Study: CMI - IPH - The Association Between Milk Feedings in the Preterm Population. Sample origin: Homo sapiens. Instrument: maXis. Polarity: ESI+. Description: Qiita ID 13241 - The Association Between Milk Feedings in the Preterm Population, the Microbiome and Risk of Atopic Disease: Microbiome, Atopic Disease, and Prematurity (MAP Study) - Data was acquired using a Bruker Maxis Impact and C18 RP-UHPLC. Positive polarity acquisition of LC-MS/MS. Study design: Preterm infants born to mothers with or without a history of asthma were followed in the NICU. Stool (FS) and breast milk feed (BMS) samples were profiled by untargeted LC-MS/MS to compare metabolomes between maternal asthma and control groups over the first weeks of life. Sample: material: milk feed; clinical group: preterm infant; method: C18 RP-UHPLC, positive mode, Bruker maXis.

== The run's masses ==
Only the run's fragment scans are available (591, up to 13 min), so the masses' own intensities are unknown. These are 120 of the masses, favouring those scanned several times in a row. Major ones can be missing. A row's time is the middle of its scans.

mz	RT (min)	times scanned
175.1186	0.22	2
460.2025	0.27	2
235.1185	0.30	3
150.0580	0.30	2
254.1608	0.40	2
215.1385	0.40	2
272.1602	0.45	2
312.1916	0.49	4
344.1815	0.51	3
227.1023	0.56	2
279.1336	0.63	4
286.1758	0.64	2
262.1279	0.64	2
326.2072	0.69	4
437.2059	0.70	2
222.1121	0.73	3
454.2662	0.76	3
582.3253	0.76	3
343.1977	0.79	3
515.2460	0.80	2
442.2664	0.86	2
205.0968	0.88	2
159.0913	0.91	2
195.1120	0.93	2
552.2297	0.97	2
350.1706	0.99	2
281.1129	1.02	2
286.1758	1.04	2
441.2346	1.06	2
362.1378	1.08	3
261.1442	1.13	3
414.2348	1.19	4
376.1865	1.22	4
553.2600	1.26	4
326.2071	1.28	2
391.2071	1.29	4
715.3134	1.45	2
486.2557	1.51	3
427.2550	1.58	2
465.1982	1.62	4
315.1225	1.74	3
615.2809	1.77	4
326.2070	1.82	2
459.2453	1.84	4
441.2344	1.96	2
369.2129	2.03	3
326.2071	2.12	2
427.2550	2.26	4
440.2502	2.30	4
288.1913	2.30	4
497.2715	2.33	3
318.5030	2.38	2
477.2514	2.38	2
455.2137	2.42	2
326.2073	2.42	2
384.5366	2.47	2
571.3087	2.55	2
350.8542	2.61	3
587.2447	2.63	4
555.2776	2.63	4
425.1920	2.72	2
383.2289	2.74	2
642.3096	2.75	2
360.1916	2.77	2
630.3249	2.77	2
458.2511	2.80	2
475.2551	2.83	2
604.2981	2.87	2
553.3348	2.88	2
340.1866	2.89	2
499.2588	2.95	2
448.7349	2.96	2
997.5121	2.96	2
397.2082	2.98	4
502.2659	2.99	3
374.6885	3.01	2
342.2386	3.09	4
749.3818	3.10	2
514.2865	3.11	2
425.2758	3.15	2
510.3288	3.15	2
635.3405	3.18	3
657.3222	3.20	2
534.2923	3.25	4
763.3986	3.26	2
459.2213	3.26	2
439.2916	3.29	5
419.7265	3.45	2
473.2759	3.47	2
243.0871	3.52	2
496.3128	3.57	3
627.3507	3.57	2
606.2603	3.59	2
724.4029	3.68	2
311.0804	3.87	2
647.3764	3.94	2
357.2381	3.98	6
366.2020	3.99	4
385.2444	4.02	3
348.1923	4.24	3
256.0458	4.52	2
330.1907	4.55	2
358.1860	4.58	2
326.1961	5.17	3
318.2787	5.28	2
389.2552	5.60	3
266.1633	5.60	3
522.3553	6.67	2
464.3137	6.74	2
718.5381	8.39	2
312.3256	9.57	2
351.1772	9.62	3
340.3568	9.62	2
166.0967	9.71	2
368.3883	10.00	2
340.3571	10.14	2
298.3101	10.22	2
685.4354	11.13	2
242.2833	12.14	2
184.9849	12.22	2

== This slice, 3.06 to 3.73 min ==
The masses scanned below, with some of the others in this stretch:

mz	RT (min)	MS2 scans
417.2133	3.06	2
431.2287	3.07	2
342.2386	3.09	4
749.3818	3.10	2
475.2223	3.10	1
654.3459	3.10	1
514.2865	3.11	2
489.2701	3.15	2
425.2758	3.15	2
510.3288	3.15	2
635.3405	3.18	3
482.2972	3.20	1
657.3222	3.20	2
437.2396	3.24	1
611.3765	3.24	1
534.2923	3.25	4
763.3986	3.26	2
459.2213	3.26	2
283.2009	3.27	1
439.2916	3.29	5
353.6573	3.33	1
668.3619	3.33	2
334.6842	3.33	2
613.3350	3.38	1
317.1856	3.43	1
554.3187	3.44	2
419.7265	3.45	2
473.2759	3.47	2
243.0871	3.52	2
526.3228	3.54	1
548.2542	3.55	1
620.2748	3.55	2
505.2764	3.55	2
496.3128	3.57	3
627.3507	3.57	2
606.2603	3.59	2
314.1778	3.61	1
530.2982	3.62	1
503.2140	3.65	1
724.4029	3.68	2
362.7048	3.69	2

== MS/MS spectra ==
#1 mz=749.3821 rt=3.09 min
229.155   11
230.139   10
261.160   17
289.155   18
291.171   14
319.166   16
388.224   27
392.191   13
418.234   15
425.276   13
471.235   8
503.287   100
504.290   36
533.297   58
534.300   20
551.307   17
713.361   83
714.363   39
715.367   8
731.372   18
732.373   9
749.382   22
Best formula C31H53FN8O12 as [M+H]+; not identified further.
Assigned peaks:
- 229.155 C11H21N2O3+
- 230.139 C12H16N5+
- 713.361 C31H50FN8O10+ (2 H2O lost)
- 731.372 C31H52FN8O11+ (H2O lost)
- 749.382 C31H54FN8O12+ (precursor)

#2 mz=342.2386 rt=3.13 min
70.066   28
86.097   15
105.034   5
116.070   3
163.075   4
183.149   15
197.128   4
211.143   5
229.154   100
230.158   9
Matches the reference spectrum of diprotin A. Formula C17H31N3O4, ion [M+H]+, structure CCC(C)C(N)C(=O)N1CCCC1C(=O)NC(C(=O)O)C(C)CC. Stereochemistry is not determined.
Assigned peaks:
- 70.066 C4H8N+
- 86.097 C5H12N+
- 105.034 C7H5O+
- 116.070 C5H10NO2+
- 163.075 C10H11O2+
- 183.149 C10H19N2O+ (C7H13NO3 lost)
- 211.143 C11H19N2O2+ (C6H13NO2 lost)
- 229.154 C11H21N2O3+ (C6H11NO lost)

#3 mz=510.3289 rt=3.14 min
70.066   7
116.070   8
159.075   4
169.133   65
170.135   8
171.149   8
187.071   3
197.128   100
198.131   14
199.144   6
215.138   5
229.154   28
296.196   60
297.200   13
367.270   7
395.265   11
C25H44N5O6+; most likely C25H43N5O6 as [M+H]+. No structure assigned. Class: Polypeptides.
Assigned peaks:
- 70.066 C4H8N+
- 116.070 C5H10NO2+
- 169.133 C9H17N2O+
- 171.149 C9H19N2O+
- 197.128 C10H17N2O2+
- 199.144 C10H19N2O2+
- 215.138 C10H19N2O3+
- 229.154 C11H21N2O3+
- 296.196 C15H26N3O3+
- 367.270 C19H35N4O3+ (C6H9NO3 lost)
Candidates for C25H43N5O6 [M+H]+, with the chance of each:
- CC(C)C(NC(=O)C1CCCN1)C(=O)NC(C(=O)NC(C(=O)N1CCCC1C(=O)O)C(C)C)C(C)C (in silico) 0.16
- CC(C)C(N)C(=O)NC(C(=O)N1CCCC1C(=O)NC(C(=O)N1CCCC1C(=O)O)C(C)C)C(C)C 0.08
- CC(C)C(N)C(=O)NC(C(=O)NC(C(=O)N1CCCC1C(=O)N1CCCC1C(=O)O)C(C)C)C(C)C 0.07
- something else 0.69

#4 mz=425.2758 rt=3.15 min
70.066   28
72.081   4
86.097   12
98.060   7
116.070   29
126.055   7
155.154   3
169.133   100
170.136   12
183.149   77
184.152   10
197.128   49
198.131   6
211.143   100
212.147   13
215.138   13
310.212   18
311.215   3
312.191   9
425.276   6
C21H37N4O5+; most likely C21H36N4O5 as [M+H]+. No structure assigned.
Assigned peaks:
- 70.066 C4H8N+
- 72.081 C4H10N+
- 86.097 C5H12N+
- 98.060 C5H8NO+
- 116.070 C5H10NO2+
- 126.055 C6H8NO2+
- 169.133 C9H17N2O+
- 183.149 C10H19N2O+
- 197.128 C10H17N2O2+
- 211.143 C11H19N2O2+
- 215.138 C10H19N2O3+
- 310.212 C16H28N3O3+ (C5H9NO2 lost)
- 312.191 C15H26N3O4+ (C6H11NO lost)
- 425.276 C21H37N4O5+ (precursor)
Candidates for C21H36N4O5 [M+H]+, with the chance of each:
- CC(C)CC(N)C(=O)N1CCCC1C(=O)NC(C(=O)N1CCCC1C(=O)O)C(C)C (in silico) 0.14
- CCC(C)C(N)C(=O)N1CCCC1C(=O)NC(C(=O)N1CCCC1C(=O)O)C(C)C (in silico) 0.04
- something else 0.82

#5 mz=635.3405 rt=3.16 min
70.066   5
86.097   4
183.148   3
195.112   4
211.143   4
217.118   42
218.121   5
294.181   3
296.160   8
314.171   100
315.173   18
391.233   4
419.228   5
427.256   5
C30H47N6O9+; most likely C30H46N6O9 as [M+H]+. No structure assigned.
Assigned peaks:
- 195.112 C10H15N2O2+
- 217.118 C9H17N2O4+
- 296.160 C14H22N3O4+
- 314.171 C14H24N3O5+
Candidates for C30H46N6O9 [M+H]+, with the chance of each:
- CC(C)CC(NC(=O)C1CCCN1C(=O)C1CCC(=O)N1)C(=O)N1CCCC1C(=O)N1CCCC1C(=O)NC(C(=O)O)C(C)O (in silico) 0.13
- CCC(C)C(NC(=O)C1CCCN1C(=O)C1CCC(=O)N1)C(=O)N1CCCC1C(=O)N1CCCC1C(=O)NC(C(=O)O)C(C)O (in silico) 0.03
- something else 0.84

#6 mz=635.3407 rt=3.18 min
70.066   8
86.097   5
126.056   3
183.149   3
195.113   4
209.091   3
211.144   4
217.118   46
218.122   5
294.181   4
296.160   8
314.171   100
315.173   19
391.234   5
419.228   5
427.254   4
C30H47N6O9+; most likely C30H46N6O9 as [M+H]+. No structure assigned. Class: Polypeptides.
Assigned peaks:
- 70.066 C4H8N+
- 86.097 C5H12N+
- 195.113 C10H15N2O2+
- 217.118 C9H17N2O4+
- 296.160 C14H22N3O4+
- 314.171 C14H24N3O5+
- 391.234 C20H31N4O4+
- 419.228 C21H31N4O5+
Candidates for C30H46N6O9 [M+H]+, with the chance of each:
- CC(C)CC(NC(=O)C1CCCN1C(=O)C1CCC(=O)N1)C(=O)N1CCCC1C(=O)N1CCCC1C(=O)NC(C(=O)O)C(C)O (in silico) 0.13
- CCC(C)C(NC(=O)C1CCCN1C(=O)C1CCC(=O)N1)C(=O)N1CCCC1C(=O)N1CCCC1C(=O)NC(C(=O)O)C(C)O (in silico) 0.03
- something else 0.84

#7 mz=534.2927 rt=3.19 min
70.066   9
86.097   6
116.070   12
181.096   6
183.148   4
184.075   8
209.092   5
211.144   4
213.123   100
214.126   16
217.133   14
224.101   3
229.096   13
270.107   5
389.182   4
C26H40N5O7+; most likely C26H39N5O7 as [M+H]+. No structure assigned.
Assigned peaks:
- 70.066 C4H8N+
- 86.097 C5H12N+
- 116.070 C5H10NO2+
- 181.096 C9H13N2O2+
- 183.148 C10H19N2O+
- 184.075 C12H10NO+
- 209.092 C10H13N2O3+
- 213.123 C10H17N2O3+
- 217.133 C13H17N2O+
- 229.096 C13H13N2O2+
- 270.107 C11H16N3O5+

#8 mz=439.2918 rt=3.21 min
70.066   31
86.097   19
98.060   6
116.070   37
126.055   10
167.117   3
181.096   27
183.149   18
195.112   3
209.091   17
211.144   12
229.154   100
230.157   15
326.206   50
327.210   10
C22H39N4O5+; most likely C22H38N4O5 as [M+H]+. No structure assigned.
Assigned peaks:
- 70.066 C4H8N+
- 86.097 C5H12N+
- 98.060 C5H8NO+
- 116.070 C5H10NO2+
- 126.055 C6H8NO2+
- 181.096 C9H13N2O2+
- 183.149 C10H19N2O+
- 209.091 C10H13N2O3+
- 211.144 C11H19N2O2+
- 229.154 C11H21N2O3+
- 326.206 C16H28N3O4+ (C6H11NO lost)

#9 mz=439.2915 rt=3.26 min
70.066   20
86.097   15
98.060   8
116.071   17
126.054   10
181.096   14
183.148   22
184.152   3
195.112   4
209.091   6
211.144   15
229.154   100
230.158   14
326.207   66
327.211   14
C22H39N4O5+; most likely C22H38N4O5 as [M+H]+. No structure assigned.
Assigned peaks:
- 70.066 C4H8N+
- 86.097 C5H12N+
- 98.060 C5H8NO+
- 116.071 C5H10NO2+
- 126.054 C6H8NO2+
- 181.096 C9H13N2O2+
- 183.148 C10H19N2O+
- 209.091 C10H13N2O3+
- 211.144 C11H19N2O2+
- 229.154 C11H21N2O3+
- 326.207 C16H28N3O4+ (C6H11NO lost)
Candidates for C22H38N4O5 [M+H]+, with the chance of each:
- CC(C)CC(N)C(=O)N1CCCC1C(=O)N1CCCC1C(=O)NC(CC(C)C)C(=O)O 0.13
- CCC(C)C(N)C(=O)N1CCCC1C(=O)N1CCCC1C(=O)NC(CC(C)C)C(=O)O (in silico) 0.06
- CCC(C)C(N)C(=O)N1CCCC1C(=O)N1CCCC1C(=O)NC(C(=O)O)C(C)CC (in silico) 0.05
- CCC(C)C(NC(=O)C1CCCN1C(=O)C1CCCN1C(=O)C(N)CC(C)C)C(=O)O (in silico) 0.04
- something else 0.72

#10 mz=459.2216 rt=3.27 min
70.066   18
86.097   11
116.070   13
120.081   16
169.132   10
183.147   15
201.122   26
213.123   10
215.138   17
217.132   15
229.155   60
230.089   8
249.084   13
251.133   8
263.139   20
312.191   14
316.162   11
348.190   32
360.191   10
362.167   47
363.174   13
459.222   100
C21H32N4NaO6+; most likely C21H32N4O6 as [M+Na]+. No structure assigned.
Assigned peaks:
- 116.070 C5H10NO2+
- 120.081 C8H10N+
- 169.132 C9H17N2O+
- 213.123 C10H17N2O3+
- 215.138 C10H19N2O3+
- 217.132 C13H17N2O+
- 229.155 C11H21N2O3+
- 230.089 C10H13N3NaO2+
- 249.084 C10H14N2NaO4+
- 251.133 C8H19N4O5+
- 312.191 C15H26N3O4+ (C6H6NNaO2 lost)
- 316.162 C15H23N3NaO3+ (C6H9NO3 lost)
- 348.190 C18H26N3O4+ (C3H6NNaO2 lost)
- 360.191 C19H26N3O4+ (C2H6NNaO2 lost)
- 362.167 C16H25N3NaO5+ (C5H7NO lost)
- 459.222 C21H32N4NaO6+ (precursor)
Candidates for C21H32N4O6 [M+Na]+, with the chance of each:
- CC(C)CC(NC(=O)C1CCCN1C(=O)C1CCC(=O)N1)C(=O)N1CCCC1C(=O)O (in silico) 0.08
- CCC(C)C(NC(=O)C1CCCN1C(=O)C1CCC(=O)N1)C(=O)N1CCCC1C(=O)O (in silico) 0.07
- something else 0.85

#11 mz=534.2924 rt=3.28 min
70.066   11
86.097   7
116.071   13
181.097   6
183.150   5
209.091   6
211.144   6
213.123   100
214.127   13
Composition C26H40N5O7+; not identified further.
Assigned peaks:
- 70.066 C4H8N+
- 86.097 C5H12N+
- 116.071 C5H10NO2+
- 181.097 C9H13N2O2+
- 183.150 C10H19N2O+
- 211.144 C11H19N2O2+
- 213.123 C10H17N2O3+

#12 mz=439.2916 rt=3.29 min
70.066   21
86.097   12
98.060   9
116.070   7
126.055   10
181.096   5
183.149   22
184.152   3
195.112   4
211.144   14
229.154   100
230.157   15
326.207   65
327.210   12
C22H39N4O5+; most likely C22H38N4O5 as [M+H]+. No structure assigned.
Assigned peaks:
- 70.066 C4H8N+
- 86.097 C5H12N+
- 98.060 C5H8NO+
- 116.070 C5H10NO2+
- 126.055 C6H8NO2+
- 181.096 C9H13N2O2+
- 183.149 C10H19N2O+
- 195.112 C10H15N2O2+
- 211.144 C11H19N2O2+
- 229.154 C11H21N2O3+
- 326.207 C16H28N3O4+ (C6H11NO lost)
Candidates for C22H38N4O5 [M+H]+, with the chance of each:
- CC(C)CC(N)C(=O)N1CCCC1C(=O)N1CCCC1C(=O)NC(CC(C)C)C(=O)O 0.04
- CCC(C)C(NC(=O)C1CCCN1C(=O)C1CCCN1C(=O)C(N)CC(C)C)C(=O)O (in silico) 0.04
- CCC(C)C(N)C(=O)N1CCCC1C(=O)N1CCCC1C(=O)NC(C(=O)O)C(C)CC (in silico) 0.03
- CCC(C)C(N)C(=O)N1CCCC1C(=O)N1CCCC1C(=O)NC(CC(C)C)C(=O)O (in silico) 0.03
- something else 0.86

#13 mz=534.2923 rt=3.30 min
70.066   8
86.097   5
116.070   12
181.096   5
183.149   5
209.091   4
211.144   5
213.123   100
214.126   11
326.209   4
C26H40N5O7+; most likely C26H39N5O7 as [M+H]+. No structure assigned.
Assigned peaks:
- 86.097 C5H12N+
- 116.070 C5H10NO2+
- 183.149 C10H19N2O+
- 211.144 C11H19N2O2+
- 213.123 C10H17N2O3+

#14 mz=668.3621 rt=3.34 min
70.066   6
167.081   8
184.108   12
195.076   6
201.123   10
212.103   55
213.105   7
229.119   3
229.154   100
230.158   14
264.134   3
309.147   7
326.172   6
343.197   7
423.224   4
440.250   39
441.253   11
C30H50N7O10+; most likely C30H49N7O10 as [M+H]+. No structure assigned.
Assigned peaks:
- 70.066 C4H8N+
- 167.081 C8H11N2O2+
- 184.108 C8H14N3O2+
- 195.076 C9H11N2O3+
- 201.123 C9H17N2O3+
- 212.103 C9H14N3O3+
- 229.154 C11H21N2O3+
- 309.147 C20H21O3+
- 343.197 C15H27N4O5+
- 440.250 C20H34N5O6+

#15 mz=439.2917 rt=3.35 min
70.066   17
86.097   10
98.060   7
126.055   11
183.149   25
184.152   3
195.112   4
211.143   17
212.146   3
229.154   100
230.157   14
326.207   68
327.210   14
C22H39N4O5+; most likely C22H38N4O5 as [M+H]+. No structure assigned.
Assigned peaks:
- 70.066 C4H8N+
- 86.097 C5H12N+
- 98.060 C5H8NO+
- 126.055 C6H8NO2+
- 183.149 C10H19N2O+
- 195.112 C10H15N2O2+
- 211.143 C11H19N2O2+
- 229.154 C11H21N2O3+
- 326.207 C16H28N3O4+ (C6H11NO lost)
Candidates for C22H38N4O5 [M+H]+, with the chance of each:
- CC(C)CC(N)C(=O)N1CCCC1C(=O)N1CCCC1C(=O)NC(CC(C)C)C(=O)O 0.13
- CCC(C)C(N)C(=O)N1CCCC1C(=O)N1CCCC1C(=O)NC(CC(C)C)C(=O)O (in silico) 0.06
- CCC(C)C(N)C(=O)N1CCCC1C(=O)N1CCCC1C(=O)NC(C(=O)O)C(C)CC (in silico) 0.05
- CCC(C)C(NC(=O)C1CCCN1C(=O)C1CCCN1C(=O)C(N)CC(C)C)C(=O)O (in silico) 0.04
- something else 0.72

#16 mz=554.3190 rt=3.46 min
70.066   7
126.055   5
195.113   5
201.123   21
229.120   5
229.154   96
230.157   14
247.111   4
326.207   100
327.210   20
C26H44N5O8+; most likely C26H43N5O8 as [M+H]+. No structure assigned.
Assigned peaks:
- 126.055 C6H8NO2+
- 195.113 C10H15N2O2+
- 201.123 C9H17N2O3+
- 229.154 C11H21N2O3+
- 326.207 C16H28N3O4+
Candidates for C26H43N5O8 [M+H]+, with the chance of each:
- CCC(C)C(NC(=O)C1CCCN1C(=O)C1CCCN1C(=O)C(NC(=O)C(N)CC(=O)O)C(C)CC)C(=O)O (in silico) 0.08
- CCC(C)C(NC(=O)C(N)CC(=O)O)C(=O)N1CCCC1C(=O)N1CCCC1C(=O)NC(CC(C)C)C(=O)O (in silico) 0.03
- something else 0.89

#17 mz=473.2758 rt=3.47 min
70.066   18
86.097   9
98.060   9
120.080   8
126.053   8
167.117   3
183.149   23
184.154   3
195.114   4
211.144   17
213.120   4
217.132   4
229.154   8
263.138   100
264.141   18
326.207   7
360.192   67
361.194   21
C25H37N4O5+; most likely C25H36N4O5 as [M+H]+. No structure assigned. Class: Polypeptides.
Assigned peaks:
- 86.097 C5H12N+
- 98.060 C5H8NO+
- 120.080 C8H10N+
- 183.149 C10H19N2O+
- 211.144 C11H19N2O2+
- 229.154 C11H21N2O3+
- 263.138 C14H19N2O3+
- 326.207 C16H28N3O4+ (C9H9NO lost)
- 360.192 C19H26N3O4+ (C6H11NO lost)
Candidates for C25H36N4O5 [M+H]+, with the chance of each:
- CCC(C)C(N)C(=O)N1CCCC1C(=O)N1CCCC1C(=O)NC(Cc1ccccc1)C(=O)O (in silico) 0.06
- CC(C)CC(N)C(=O)N1CCCC1C(=O)N1CCCC1C(=O)NC(Cc1ccccc1)C(=O)O (in silico) 0.05
- something else 0.89

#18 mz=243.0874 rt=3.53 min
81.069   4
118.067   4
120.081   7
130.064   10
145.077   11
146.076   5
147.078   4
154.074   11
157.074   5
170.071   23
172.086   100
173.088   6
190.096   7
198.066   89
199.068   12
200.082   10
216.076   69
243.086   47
Putatively lumichrome (C12H10N4O2, [M+H]+): Cc1cc2nc3c(O)nc(O)nc3nc2cc1C Isomers are not excluded.
Assigned peaks:
- 130.064 C9H8N+ (C3H3N3O2 lost)
- 170.071 C10H8N3+ (C2H3NO2 lost)
- 172.086 C10H10N3+ (C2HNO2 lost)
- 198.066 C11H8N3O+ (CH3NO lost)
- 200.082 C11H10N3O+ (HNCO lost)
- 216.076 C11H10N3O2+ (HCN lost)
- 243.086 C12H11N4O2+ (precursor)

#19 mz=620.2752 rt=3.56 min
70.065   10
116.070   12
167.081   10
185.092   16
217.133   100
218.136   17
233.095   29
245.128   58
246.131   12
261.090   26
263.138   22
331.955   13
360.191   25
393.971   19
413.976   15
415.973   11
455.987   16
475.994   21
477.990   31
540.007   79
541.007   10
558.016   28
C29H42N5O8S+; most likely C29H41N5O8S as [M+H]+. No structure assigned. Class: Polypeptides.
Assigned peaks:
- 70.065 C4H8N+
- 116.070 C5H10NO2+
- 167.081 C8H11N2O2+
- 185.092 C8H13N2O3+
- 217.133 C13H17N2O+
- 245.128 C14H17N2O2+
- 263.138 C14H19N2O3+
Candidates for C29H41N5O8S [M+H]+, with the chance of each:
- CSCCC(NC(=O)C(N)CCC(=O)O)C(=O)N1CCCC1C(=O)NC(Cc1ccccc1)C(=O)N1CCCC1C(=O)O (in silico) 0.23
- something else 0.77

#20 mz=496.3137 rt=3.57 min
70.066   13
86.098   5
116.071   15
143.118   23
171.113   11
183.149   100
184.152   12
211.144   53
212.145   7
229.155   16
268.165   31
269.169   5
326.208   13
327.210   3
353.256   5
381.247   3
C24H42N5O6+; most likely C24H41N5O6 as [M+H]+. No structure assigned.
Assigned peaks:
- 70.066 C4H8N+
- 116.071 C5H10NO2+
- 143.118 C7H15N2O+
- 171.113 C8H15N2O2+
- 183.149 C10H19N2O+
- 211.144 C11H19N2O2+
- 229.155 C11H21N2O3+
- 268.165 C13H22N3O3+
- 326.208 C16H28N3O4+ (C8H14N2O2 lost)

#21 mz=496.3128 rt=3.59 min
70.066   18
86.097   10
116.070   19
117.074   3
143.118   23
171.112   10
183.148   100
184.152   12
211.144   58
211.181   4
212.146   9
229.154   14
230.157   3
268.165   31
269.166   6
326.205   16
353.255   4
C24H42N5O6+; most likely C24H41N5O6 as [M+H]+. No structure assigned.
Assigned peaks:
- 86.097 C5H12N+
- 116.070 C5H10NO2+
- 143.118 C7H15N2O+
- 171.112 C8H15N2O2+
- 183.148 C10H19N2O+
- 211.144 C11H19N2O2+
- 229.154 C11H21N2O3+
- 268.165 C13H22N3O3+
- 353.255 C18H33N4O3+ (C6H9NO3 lost)

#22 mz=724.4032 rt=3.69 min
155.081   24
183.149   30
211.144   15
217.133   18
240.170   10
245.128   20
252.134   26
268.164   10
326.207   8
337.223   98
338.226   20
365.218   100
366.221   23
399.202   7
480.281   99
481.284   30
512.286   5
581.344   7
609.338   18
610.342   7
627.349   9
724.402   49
C37H54N7O8+; most likely C37H53N7O8 as [M+H]+. No structure assigned.
Assigned peaks:
- 155.081 C7H11N2O2+
- 183.149 C10H19N2O+
- 211.144 C11H19N2O2+
- 217.133 C13H17N2O+
- 240.170 C12H22N3O2+
- 245.128 C14H17N2O2+
- 252.134 C12H18N3O3+
- 268.164 C13H22N3O3+
- 337.223 C17H29N4O3+
- 365.218 C18H29N4O4+
- 480.281 C23H38N5O6+
- 512.286 C27H38N5O5+
- 581.344 C31H45N6O5+ (C6H9NO3 lost)
- 627.349 C32H47N6O7+ (C5H7NO lost)
- 724.402 C37H54N7O8+ (precursor)
Candidates for C37H53N7O8 [M+H]+, with the chance of each:
- CCC(C)C(NC(=O)C1CCCN1C(=O)CNC(=O)C1CCCN1C(=O)C(Cc1ccccc1)NC(=O)C1CCCN1)C(=O)N1CCCC1C(=O)O (in silico) 0.15
- CC(C)CC(NC(=O)C1CCCN1C(=O)CNC(=O)C1CCCN1C(=O)C(Cc1ccccc1)NC(=O)C1CCCN1)C(=O)N1CCCC1C(=O)O (in silico) 0.03
- something else 0.82

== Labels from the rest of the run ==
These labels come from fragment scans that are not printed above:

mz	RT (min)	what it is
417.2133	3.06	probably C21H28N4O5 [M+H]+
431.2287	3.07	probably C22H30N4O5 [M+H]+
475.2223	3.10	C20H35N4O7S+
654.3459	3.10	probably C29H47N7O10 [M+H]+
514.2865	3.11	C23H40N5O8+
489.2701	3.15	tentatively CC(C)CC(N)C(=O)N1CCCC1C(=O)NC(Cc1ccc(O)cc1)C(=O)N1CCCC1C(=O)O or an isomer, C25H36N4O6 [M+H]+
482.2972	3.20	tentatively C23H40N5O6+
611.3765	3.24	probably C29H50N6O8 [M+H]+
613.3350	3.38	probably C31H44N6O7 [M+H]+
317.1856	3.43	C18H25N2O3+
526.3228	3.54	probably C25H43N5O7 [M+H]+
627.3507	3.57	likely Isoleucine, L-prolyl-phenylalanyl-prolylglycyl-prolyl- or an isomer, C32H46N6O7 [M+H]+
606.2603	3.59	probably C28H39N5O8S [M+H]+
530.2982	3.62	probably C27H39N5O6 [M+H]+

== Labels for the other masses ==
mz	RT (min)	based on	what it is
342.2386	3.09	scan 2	putatively diprotin A or an isomer, C17H31N3O4 [M+H]+
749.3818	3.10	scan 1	probably C31H53FN8O12 [M+H]+
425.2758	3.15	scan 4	probably C21H36N4O5 [M+H]+
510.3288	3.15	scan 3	probably C25H43N5O6 [M+H]+
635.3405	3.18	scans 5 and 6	probably C30H46N6O9 [M+H]+
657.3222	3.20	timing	probably [M+Na]+ of the molecule that gives 635.3405 (C30H46N6O9)
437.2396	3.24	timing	probably [M+H]+ of the molecule that gives 459.2213 (C21H32N4O6)
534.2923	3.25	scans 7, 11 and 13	probably C26H39N5O7 [M+H]+
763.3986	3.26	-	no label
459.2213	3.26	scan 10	probably C21H32N4O6 [M+Na]+
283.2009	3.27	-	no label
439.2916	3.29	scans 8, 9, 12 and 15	probably C22H38N4O5 [M+H]+
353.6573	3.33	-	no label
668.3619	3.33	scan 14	probably C30H49N7O10 [M+H]+
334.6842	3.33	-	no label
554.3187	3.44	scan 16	probably C26H43N5O8 [M+H]+
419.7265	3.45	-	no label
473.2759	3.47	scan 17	probably C25H36N4O5 [M+H]+
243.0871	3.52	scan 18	putatively lumichrome, C12H10N4O2 [M+H]+
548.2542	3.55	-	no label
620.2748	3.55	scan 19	probably C29H41N5O8S [M+H]+
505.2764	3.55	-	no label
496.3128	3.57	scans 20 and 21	probably C24H41N5O6 [M+H]+
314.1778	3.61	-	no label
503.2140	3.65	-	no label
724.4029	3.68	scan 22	probably C37H53N7O8 [M+H]+
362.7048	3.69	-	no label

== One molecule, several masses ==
- At 3.18 min, 2 masses probably come from one molecule, C30H46N6O9: 635.3405 [M+H]+ and 657.3222 [M+Na]+.
- At 3.26 min, 2 masses probably come from one molecule, C21H32N4O6: 459.2213 [M+Na]+ and 437.2396 [M+H]+.